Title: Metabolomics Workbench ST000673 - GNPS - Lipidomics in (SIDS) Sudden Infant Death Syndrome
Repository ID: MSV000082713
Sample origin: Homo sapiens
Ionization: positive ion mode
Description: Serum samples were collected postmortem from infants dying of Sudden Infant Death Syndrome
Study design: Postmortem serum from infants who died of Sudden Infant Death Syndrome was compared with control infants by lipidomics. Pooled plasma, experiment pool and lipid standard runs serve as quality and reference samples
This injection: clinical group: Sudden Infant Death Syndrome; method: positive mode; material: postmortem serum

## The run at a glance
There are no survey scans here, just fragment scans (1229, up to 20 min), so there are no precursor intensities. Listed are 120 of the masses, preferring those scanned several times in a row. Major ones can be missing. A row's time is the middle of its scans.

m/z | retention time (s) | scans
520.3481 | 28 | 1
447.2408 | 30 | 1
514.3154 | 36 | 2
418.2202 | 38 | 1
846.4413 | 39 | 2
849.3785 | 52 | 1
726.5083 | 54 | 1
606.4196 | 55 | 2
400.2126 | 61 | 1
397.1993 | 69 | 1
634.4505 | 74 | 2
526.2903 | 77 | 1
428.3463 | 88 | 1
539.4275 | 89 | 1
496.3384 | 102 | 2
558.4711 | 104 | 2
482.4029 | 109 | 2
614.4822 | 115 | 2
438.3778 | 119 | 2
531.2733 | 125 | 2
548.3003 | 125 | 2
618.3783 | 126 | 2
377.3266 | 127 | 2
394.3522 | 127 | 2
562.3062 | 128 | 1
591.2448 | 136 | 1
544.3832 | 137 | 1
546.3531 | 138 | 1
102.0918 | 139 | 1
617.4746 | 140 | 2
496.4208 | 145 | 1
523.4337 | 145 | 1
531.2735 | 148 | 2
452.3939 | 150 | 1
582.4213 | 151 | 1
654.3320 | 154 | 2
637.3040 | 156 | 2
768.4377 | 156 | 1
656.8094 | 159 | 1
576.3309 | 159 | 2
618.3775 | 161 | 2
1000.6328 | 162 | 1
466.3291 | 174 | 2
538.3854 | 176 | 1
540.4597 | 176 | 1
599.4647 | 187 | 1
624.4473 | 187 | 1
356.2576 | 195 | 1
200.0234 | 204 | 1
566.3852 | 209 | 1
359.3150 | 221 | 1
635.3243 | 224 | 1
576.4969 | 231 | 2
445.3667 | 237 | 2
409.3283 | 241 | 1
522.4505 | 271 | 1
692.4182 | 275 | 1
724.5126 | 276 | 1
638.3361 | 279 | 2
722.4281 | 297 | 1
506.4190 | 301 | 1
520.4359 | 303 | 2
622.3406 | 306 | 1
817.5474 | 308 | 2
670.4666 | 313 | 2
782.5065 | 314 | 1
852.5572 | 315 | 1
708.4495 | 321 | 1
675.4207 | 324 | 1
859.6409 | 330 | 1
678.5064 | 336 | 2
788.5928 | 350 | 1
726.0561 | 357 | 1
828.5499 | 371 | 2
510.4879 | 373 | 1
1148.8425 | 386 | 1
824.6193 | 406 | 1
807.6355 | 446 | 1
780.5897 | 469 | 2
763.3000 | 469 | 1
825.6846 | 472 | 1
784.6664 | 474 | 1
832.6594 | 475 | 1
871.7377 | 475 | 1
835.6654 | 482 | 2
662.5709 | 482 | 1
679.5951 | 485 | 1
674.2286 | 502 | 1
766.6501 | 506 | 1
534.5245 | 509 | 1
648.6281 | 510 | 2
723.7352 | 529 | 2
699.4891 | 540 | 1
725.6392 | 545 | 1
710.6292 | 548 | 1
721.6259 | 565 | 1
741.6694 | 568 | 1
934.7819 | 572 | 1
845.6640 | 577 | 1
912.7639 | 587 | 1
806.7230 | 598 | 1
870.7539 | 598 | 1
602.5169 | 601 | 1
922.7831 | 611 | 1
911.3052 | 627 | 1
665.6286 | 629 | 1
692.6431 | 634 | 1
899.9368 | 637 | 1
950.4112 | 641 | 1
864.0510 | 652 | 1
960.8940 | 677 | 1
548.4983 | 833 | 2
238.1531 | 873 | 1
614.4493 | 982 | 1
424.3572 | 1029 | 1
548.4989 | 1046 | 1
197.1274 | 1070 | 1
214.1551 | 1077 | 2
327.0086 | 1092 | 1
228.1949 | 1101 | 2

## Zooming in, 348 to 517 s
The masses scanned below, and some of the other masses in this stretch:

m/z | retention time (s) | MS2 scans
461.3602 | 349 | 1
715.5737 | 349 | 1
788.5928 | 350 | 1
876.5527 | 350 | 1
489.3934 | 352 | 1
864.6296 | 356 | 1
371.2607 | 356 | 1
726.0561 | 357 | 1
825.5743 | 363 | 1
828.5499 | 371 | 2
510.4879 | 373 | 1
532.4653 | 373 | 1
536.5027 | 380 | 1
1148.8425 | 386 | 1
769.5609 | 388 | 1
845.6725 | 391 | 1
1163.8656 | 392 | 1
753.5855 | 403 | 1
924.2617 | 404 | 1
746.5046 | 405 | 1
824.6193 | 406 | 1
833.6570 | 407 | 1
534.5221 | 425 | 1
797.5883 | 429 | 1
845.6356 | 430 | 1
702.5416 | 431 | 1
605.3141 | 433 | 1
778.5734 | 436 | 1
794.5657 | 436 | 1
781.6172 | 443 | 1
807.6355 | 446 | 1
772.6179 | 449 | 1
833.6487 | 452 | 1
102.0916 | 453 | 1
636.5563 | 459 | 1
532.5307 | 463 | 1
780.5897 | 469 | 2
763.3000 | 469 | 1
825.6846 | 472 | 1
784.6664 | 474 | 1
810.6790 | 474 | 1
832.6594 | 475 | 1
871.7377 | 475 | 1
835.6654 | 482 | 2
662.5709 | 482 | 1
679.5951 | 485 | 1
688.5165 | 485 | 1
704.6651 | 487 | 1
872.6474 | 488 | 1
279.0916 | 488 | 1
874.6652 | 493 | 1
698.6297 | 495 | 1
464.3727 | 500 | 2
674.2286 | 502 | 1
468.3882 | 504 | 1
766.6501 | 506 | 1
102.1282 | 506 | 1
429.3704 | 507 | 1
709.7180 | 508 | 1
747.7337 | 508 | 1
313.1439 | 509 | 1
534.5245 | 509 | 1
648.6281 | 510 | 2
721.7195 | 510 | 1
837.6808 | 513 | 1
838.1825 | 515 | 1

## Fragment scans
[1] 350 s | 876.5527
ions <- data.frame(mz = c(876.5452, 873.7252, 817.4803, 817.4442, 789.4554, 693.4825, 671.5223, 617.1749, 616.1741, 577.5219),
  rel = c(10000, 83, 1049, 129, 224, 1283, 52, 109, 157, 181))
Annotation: C50H80NNaO8P+; most likely C50H80NO8P as [M+Na]+. No structure assigned. Class: Glycerophospholipids.
Peak formulas, by exact mass: 876.5452 precursor; 817.4803 C47H71NaO8P+ (C3H9N lost); 577.5219 C37H69O4+

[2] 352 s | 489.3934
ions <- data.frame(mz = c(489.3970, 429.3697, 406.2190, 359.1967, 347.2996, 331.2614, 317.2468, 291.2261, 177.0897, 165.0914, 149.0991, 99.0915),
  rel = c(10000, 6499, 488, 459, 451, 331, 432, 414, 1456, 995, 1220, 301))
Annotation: Composition C31H53O4+; not identified further. This scan alone may not settle the call.

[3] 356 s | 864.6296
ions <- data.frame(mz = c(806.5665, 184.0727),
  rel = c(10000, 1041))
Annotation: A weak lead: Hex2Cer 34:1;O2, C46H87NO13, [M+H]+. What was isolated is the M+2 isotope of that ion.

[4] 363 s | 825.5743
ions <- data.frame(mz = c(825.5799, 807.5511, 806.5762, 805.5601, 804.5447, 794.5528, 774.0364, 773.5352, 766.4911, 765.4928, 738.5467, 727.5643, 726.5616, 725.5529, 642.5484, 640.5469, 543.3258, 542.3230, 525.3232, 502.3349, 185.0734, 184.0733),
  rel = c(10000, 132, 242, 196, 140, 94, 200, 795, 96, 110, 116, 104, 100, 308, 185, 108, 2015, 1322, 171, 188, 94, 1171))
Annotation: Best ion formula, uncertain: C45H82N2O9P+.
Peak formulas, by exact mass: 825.5799 precursor; 773.5352 C45H76NO7P+•; 738.5467 C42H77NO7P+ (C3H5NO2 lost); 642.5484 C41H72NO4+ (C4H10NO5P lost); 542.3230 C28H49NO7P+; 184.0733 C5H15NO4P+

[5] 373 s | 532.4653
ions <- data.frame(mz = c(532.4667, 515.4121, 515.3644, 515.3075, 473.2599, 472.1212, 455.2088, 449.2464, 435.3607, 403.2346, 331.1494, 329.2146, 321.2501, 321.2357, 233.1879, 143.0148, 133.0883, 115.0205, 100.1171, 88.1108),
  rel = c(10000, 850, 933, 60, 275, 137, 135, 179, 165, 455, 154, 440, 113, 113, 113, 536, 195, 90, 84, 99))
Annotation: Composition C32H63NNaO3+; not identified further. Another ion of the same compound would help confirm this.

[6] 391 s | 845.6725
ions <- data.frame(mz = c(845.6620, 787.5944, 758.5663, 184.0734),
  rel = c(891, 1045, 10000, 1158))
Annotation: Best ion formula, uncertain: C47H94N2O8P+.
Peak formulas, by exact mass: 787.5944 C43H84N2O8P+ (C4H10 lost); 758.5663 C42H81NO8P+ (C5H13N lost); 184.0734 C5H15NO4P+

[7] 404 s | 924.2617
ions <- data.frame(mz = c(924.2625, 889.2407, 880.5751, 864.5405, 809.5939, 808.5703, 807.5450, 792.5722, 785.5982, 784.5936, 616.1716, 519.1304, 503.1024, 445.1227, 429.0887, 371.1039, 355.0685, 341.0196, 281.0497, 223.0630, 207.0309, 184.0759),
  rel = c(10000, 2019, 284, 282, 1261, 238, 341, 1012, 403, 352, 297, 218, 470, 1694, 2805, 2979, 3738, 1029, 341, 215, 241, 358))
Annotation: Reads as siloxane background ion.

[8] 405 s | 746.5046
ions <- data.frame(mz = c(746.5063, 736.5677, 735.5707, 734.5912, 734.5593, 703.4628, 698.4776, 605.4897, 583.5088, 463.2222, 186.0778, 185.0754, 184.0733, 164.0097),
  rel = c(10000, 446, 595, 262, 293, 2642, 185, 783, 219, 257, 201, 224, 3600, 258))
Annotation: Best ion formula, uncertain: C41H74NNaO7P+. Class: Glycerophospholipids.
Peak formulas, by exact mass: 746.5063 precursor; 605.4897 C39H66NaO3+ (C2H8NO4P lost); 463.2222 C23H37NaO6P+

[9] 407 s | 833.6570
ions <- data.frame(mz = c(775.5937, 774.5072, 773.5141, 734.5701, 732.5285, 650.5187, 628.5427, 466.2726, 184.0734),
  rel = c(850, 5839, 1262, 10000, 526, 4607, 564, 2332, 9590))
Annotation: A weak lead: SM 44:6;O2, C49H89N2O6P, [M+H]+.
Peak formulas, by exact mass: 734.5701 C43H79N2O5P+•; 732.5285 C43H75NO6P+ (C6H15N lost); 628.5427 C37H75NO4P+; 466.2726 C25H41NO5P+; 184.0734 C5H15NO4P+

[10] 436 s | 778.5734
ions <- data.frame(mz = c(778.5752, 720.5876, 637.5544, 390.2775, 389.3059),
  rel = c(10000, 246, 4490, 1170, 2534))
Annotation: Composition C45H81NO7P+; not identified further.

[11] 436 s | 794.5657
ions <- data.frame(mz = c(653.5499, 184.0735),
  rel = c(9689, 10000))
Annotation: Best ion formula, uncertain: C45H81NO8P+. Class: Glycerophospholipids.
Peak formulas, by exact mass: 653.5499 C43H73O4+ (C2H8NO4P lost); 184.0735 C5H15NO4P+

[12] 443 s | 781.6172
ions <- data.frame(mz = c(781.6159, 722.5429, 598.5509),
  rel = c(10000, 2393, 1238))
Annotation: C43H87N2NaO6P+; most likely C43H87N2O6P as [M+Na]+. No structure assigned. Class: Sphingolipids.
Peak formulas, by exact mass: 781.6159 precursor; 722.5429 C40H78NNaO6P+ (C3H9N lost)

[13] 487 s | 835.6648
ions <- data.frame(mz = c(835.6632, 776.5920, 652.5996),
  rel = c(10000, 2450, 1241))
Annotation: C47H93N2NaO6P+; most likely C47H93N2O6P as [M+Na]+. No structure assigned.
Peak formulas, by exact mass: 835.6632 precursor; 776.5920 C44H84NNaO6P+ (C3H9N lost)

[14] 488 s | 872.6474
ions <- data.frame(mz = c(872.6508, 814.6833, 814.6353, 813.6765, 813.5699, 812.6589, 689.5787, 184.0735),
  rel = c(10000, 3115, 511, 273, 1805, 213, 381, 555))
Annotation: Composition C50H92NNaO7P+; not identified further.

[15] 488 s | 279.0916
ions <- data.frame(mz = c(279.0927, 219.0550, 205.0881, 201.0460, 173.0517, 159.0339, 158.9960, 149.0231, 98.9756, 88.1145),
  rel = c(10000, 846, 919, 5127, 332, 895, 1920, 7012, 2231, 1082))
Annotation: Composition C18H16OP+; not identified further.

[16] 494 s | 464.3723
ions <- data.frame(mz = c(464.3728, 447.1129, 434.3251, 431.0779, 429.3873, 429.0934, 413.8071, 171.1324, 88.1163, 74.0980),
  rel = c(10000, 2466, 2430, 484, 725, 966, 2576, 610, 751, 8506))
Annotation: Best ion formula, uncertain: C28H50NO4+. This scan alone may not settle the call.

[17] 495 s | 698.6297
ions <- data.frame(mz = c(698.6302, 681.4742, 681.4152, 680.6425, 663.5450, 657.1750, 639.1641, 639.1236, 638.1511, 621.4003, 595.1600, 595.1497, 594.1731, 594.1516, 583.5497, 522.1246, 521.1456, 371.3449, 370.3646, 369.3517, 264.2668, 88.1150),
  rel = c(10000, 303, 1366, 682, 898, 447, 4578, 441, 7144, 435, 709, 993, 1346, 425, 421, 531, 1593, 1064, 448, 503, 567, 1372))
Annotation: Best ion formula, uncertain: C42H84NO6+. Much of the strong signal is not assigned to this ion.

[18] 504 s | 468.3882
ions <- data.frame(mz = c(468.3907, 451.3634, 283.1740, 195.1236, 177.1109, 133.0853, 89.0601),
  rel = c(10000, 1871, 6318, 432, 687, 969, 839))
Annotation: Tentatively Hexaethylene glycol monododecyl ether, CCCCCCCCCCCCOCCOCCOCCOCCOCCOCCO or a related isomer (C24H50O7, [M+NH4]+). Class: Organooxygen compounds.
Peak formulas, by exact mass: 468.3907 precursor; 451.3634 C24H51O7+ (NH3 lost); 283.1740 C12H27O7+ (C12H27N lost); 195.1236 C8H19O5+
Ranked candidates for C24H50O7 [M+NH4]+: Hexaethylene glycol monododecyl ether, CCCCCCCCCCCCOCCOCCOCCOCCOCCOCCO (0.27); CCCCCCCCCCC(C)OCCOCCOCCOCCOCCOCCO (in silico) (0.04); CCCCCCCC(CCCC)OCCOCCOCCOCCOCCOCCO (0.03); other (0.66)

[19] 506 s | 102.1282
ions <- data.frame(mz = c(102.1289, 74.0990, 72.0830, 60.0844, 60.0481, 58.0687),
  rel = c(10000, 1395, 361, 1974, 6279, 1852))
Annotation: Best ion formula, uncertain: C6H16N+. Much of the strong signal is not assigned to this ion.

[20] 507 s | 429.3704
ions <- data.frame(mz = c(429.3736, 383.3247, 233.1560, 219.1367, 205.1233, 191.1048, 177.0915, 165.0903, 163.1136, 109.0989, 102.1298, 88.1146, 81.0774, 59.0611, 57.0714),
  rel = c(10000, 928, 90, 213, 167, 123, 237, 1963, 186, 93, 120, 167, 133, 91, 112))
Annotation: Composition C29H49O2+; not identified further. This scan alone may not settle the call.
Peak formulas, by exact mass: 429.3736 precursor; 219.1367 C14H19O2+; 205.1233 C13H17O2+; 177.0915 C11H13O2+; 165.0903 C10H13O2+

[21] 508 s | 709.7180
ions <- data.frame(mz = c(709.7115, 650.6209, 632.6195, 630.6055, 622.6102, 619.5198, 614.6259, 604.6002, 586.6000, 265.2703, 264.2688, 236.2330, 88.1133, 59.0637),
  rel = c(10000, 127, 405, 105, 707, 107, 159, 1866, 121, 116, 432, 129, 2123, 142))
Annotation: Tentative formulas, best first: C45H93N2O3+, score 0.23. Small ions: 88.1133 C5H14N+.

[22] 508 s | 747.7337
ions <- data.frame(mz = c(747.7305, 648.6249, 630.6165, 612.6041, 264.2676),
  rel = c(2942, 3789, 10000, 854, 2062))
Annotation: A weak lead: Cer 48:3;O2, C48H91NO3, [M+NH4]+.
Peak formulas, by exact mass: 747.7305 precursor; 648.6249 C42H82NO3+ (C6H13N lost); 630.6165 C42H80NO2+ (C6H15NO lost); 264.2676 C18H34N+

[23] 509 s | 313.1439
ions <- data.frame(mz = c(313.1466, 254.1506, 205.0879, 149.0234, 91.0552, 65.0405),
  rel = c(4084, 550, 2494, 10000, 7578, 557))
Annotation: [M+H]+ of C19H20O4; probably Benzyl butyl phthalate, CCCCOC(=O)c1ccccc1C(=O)OCc1ccccc1 or a near isomer. Class: Benzene and substituted derivatives.
Peak formulas, by exact mass: 313.1466 precursor; 149.0234 C8H5O3+ (C11H16O lost); 91.0552 C7H7+
Ranked candidates for C19H20O4 [M+H]+: Benzyl butyl phthalate, CCCCOC(=O)c1ccccc1C(=O)OCc1ccccc1 (0.45); other (0.55)

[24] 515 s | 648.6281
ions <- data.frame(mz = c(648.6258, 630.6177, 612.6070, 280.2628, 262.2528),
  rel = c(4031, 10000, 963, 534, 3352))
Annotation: C42H82NO3+; most likely C42H81NO3 as [M+H]+. No structure assigned. Class: Sphingolipids.
Peak formulas, by exact mass: 648.6258 precursor; 630.6177 C42H80NO2+ (H2O lost); 612.6070 C42H78NO+ (2 H2O lost); 280.2628 C18H34NO+; 262.2528 C18H32N+

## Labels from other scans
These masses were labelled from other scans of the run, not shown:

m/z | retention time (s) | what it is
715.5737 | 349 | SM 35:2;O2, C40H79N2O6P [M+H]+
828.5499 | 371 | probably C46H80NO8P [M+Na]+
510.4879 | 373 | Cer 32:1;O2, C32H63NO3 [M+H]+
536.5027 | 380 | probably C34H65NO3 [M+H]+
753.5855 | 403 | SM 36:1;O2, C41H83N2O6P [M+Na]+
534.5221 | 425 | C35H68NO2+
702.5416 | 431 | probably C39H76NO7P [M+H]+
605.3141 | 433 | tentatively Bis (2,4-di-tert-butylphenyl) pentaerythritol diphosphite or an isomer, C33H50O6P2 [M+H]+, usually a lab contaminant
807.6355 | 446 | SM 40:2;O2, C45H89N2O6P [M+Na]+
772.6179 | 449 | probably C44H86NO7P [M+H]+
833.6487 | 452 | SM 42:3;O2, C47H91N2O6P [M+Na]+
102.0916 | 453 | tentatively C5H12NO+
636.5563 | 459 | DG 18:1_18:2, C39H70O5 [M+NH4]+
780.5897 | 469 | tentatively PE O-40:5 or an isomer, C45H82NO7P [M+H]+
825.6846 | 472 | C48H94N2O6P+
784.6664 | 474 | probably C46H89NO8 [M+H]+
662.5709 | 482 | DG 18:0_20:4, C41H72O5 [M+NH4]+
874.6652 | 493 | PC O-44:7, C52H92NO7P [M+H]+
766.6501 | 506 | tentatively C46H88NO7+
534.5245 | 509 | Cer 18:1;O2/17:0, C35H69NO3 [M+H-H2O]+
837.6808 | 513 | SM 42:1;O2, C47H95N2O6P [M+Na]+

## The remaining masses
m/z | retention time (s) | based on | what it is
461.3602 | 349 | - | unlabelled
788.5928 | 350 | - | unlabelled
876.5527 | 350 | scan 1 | probably C50H80NO8P [M+Na]+
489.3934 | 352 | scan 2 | probably C31H53O4+
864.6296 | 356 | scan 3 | perhaps an isotope peak of C46H88NO13+
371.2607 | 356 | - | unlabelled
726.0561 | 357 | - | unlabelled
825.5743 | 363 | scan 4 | tentatively C45H82N2O9P+
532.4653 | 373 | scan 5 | probably C32H63NNaO3+
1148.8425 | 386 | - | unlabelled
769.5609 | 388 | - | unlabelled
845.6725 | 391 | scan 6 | tentatively C47H94N2O8P+
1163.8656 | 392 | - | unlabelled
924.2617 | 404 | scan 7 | probably a siloxane background ion
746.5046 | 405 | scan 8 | tentatively C41H74NNaO7P+
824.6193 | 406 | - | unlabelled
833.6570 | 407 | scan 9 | tentatively SM 44:6;O2, C49H89N2O6P [M+H]+
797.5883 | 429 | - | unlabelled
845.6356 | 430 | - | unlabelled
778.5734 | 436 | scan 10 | probably C45H81NO7P+
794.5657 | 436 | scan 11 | tentatively C45H81NO8P+
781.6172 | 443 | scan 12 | probably C43H87N2O6P [M+Na]+
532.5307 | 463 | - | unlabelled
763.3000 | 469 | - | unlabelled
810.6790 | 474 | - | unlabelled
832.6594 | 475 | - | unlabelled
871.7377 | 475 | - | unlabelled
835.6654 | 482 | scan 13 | probably C47H93N2O6P [M+Na]+
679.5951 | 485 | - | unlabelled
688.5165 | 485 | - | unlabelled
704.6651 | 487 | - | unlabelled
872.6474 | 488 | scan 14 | probably C50H92NNaO7P+
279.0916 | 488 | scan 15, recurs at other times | probably C18H16OP+ (perhaps background, or a peak's tail)
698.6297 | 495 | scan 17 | tentatively C42H84NO6+ (the spectrum may be mixed)
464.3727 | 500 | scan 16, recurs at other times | tentatively C28H50NO4+ (perhaps background, or a peak's tail)
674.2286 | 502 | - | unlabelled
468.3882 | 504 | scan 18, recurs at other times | tentatively Hexaethylene glycol monododecyl ether or an isomer, C24H50O7 [M+NH4]+, usually a lab contaminant (perhaps background, or a peak's tail)
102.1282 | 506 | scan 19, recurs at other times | tentatively C6H16N+ (the spectrum may be mixed) (perhaps background, or a peak's tail)
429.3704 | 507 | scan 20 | probably C29H49O2+
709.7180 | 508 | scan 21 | unlabelled
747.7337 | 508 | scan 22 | tentatively Cer 48:3;O2, C48H91NO3 [M+NH4]+
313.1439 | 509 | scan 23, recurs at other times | likely Benzyl butyl phthalate or an isomer, C19H20O4 [M+H]+, usually a lab contaminant (perhaps background, or a peak's tail)
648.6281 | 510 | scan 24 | probably C42H81NO3 [M+H]+
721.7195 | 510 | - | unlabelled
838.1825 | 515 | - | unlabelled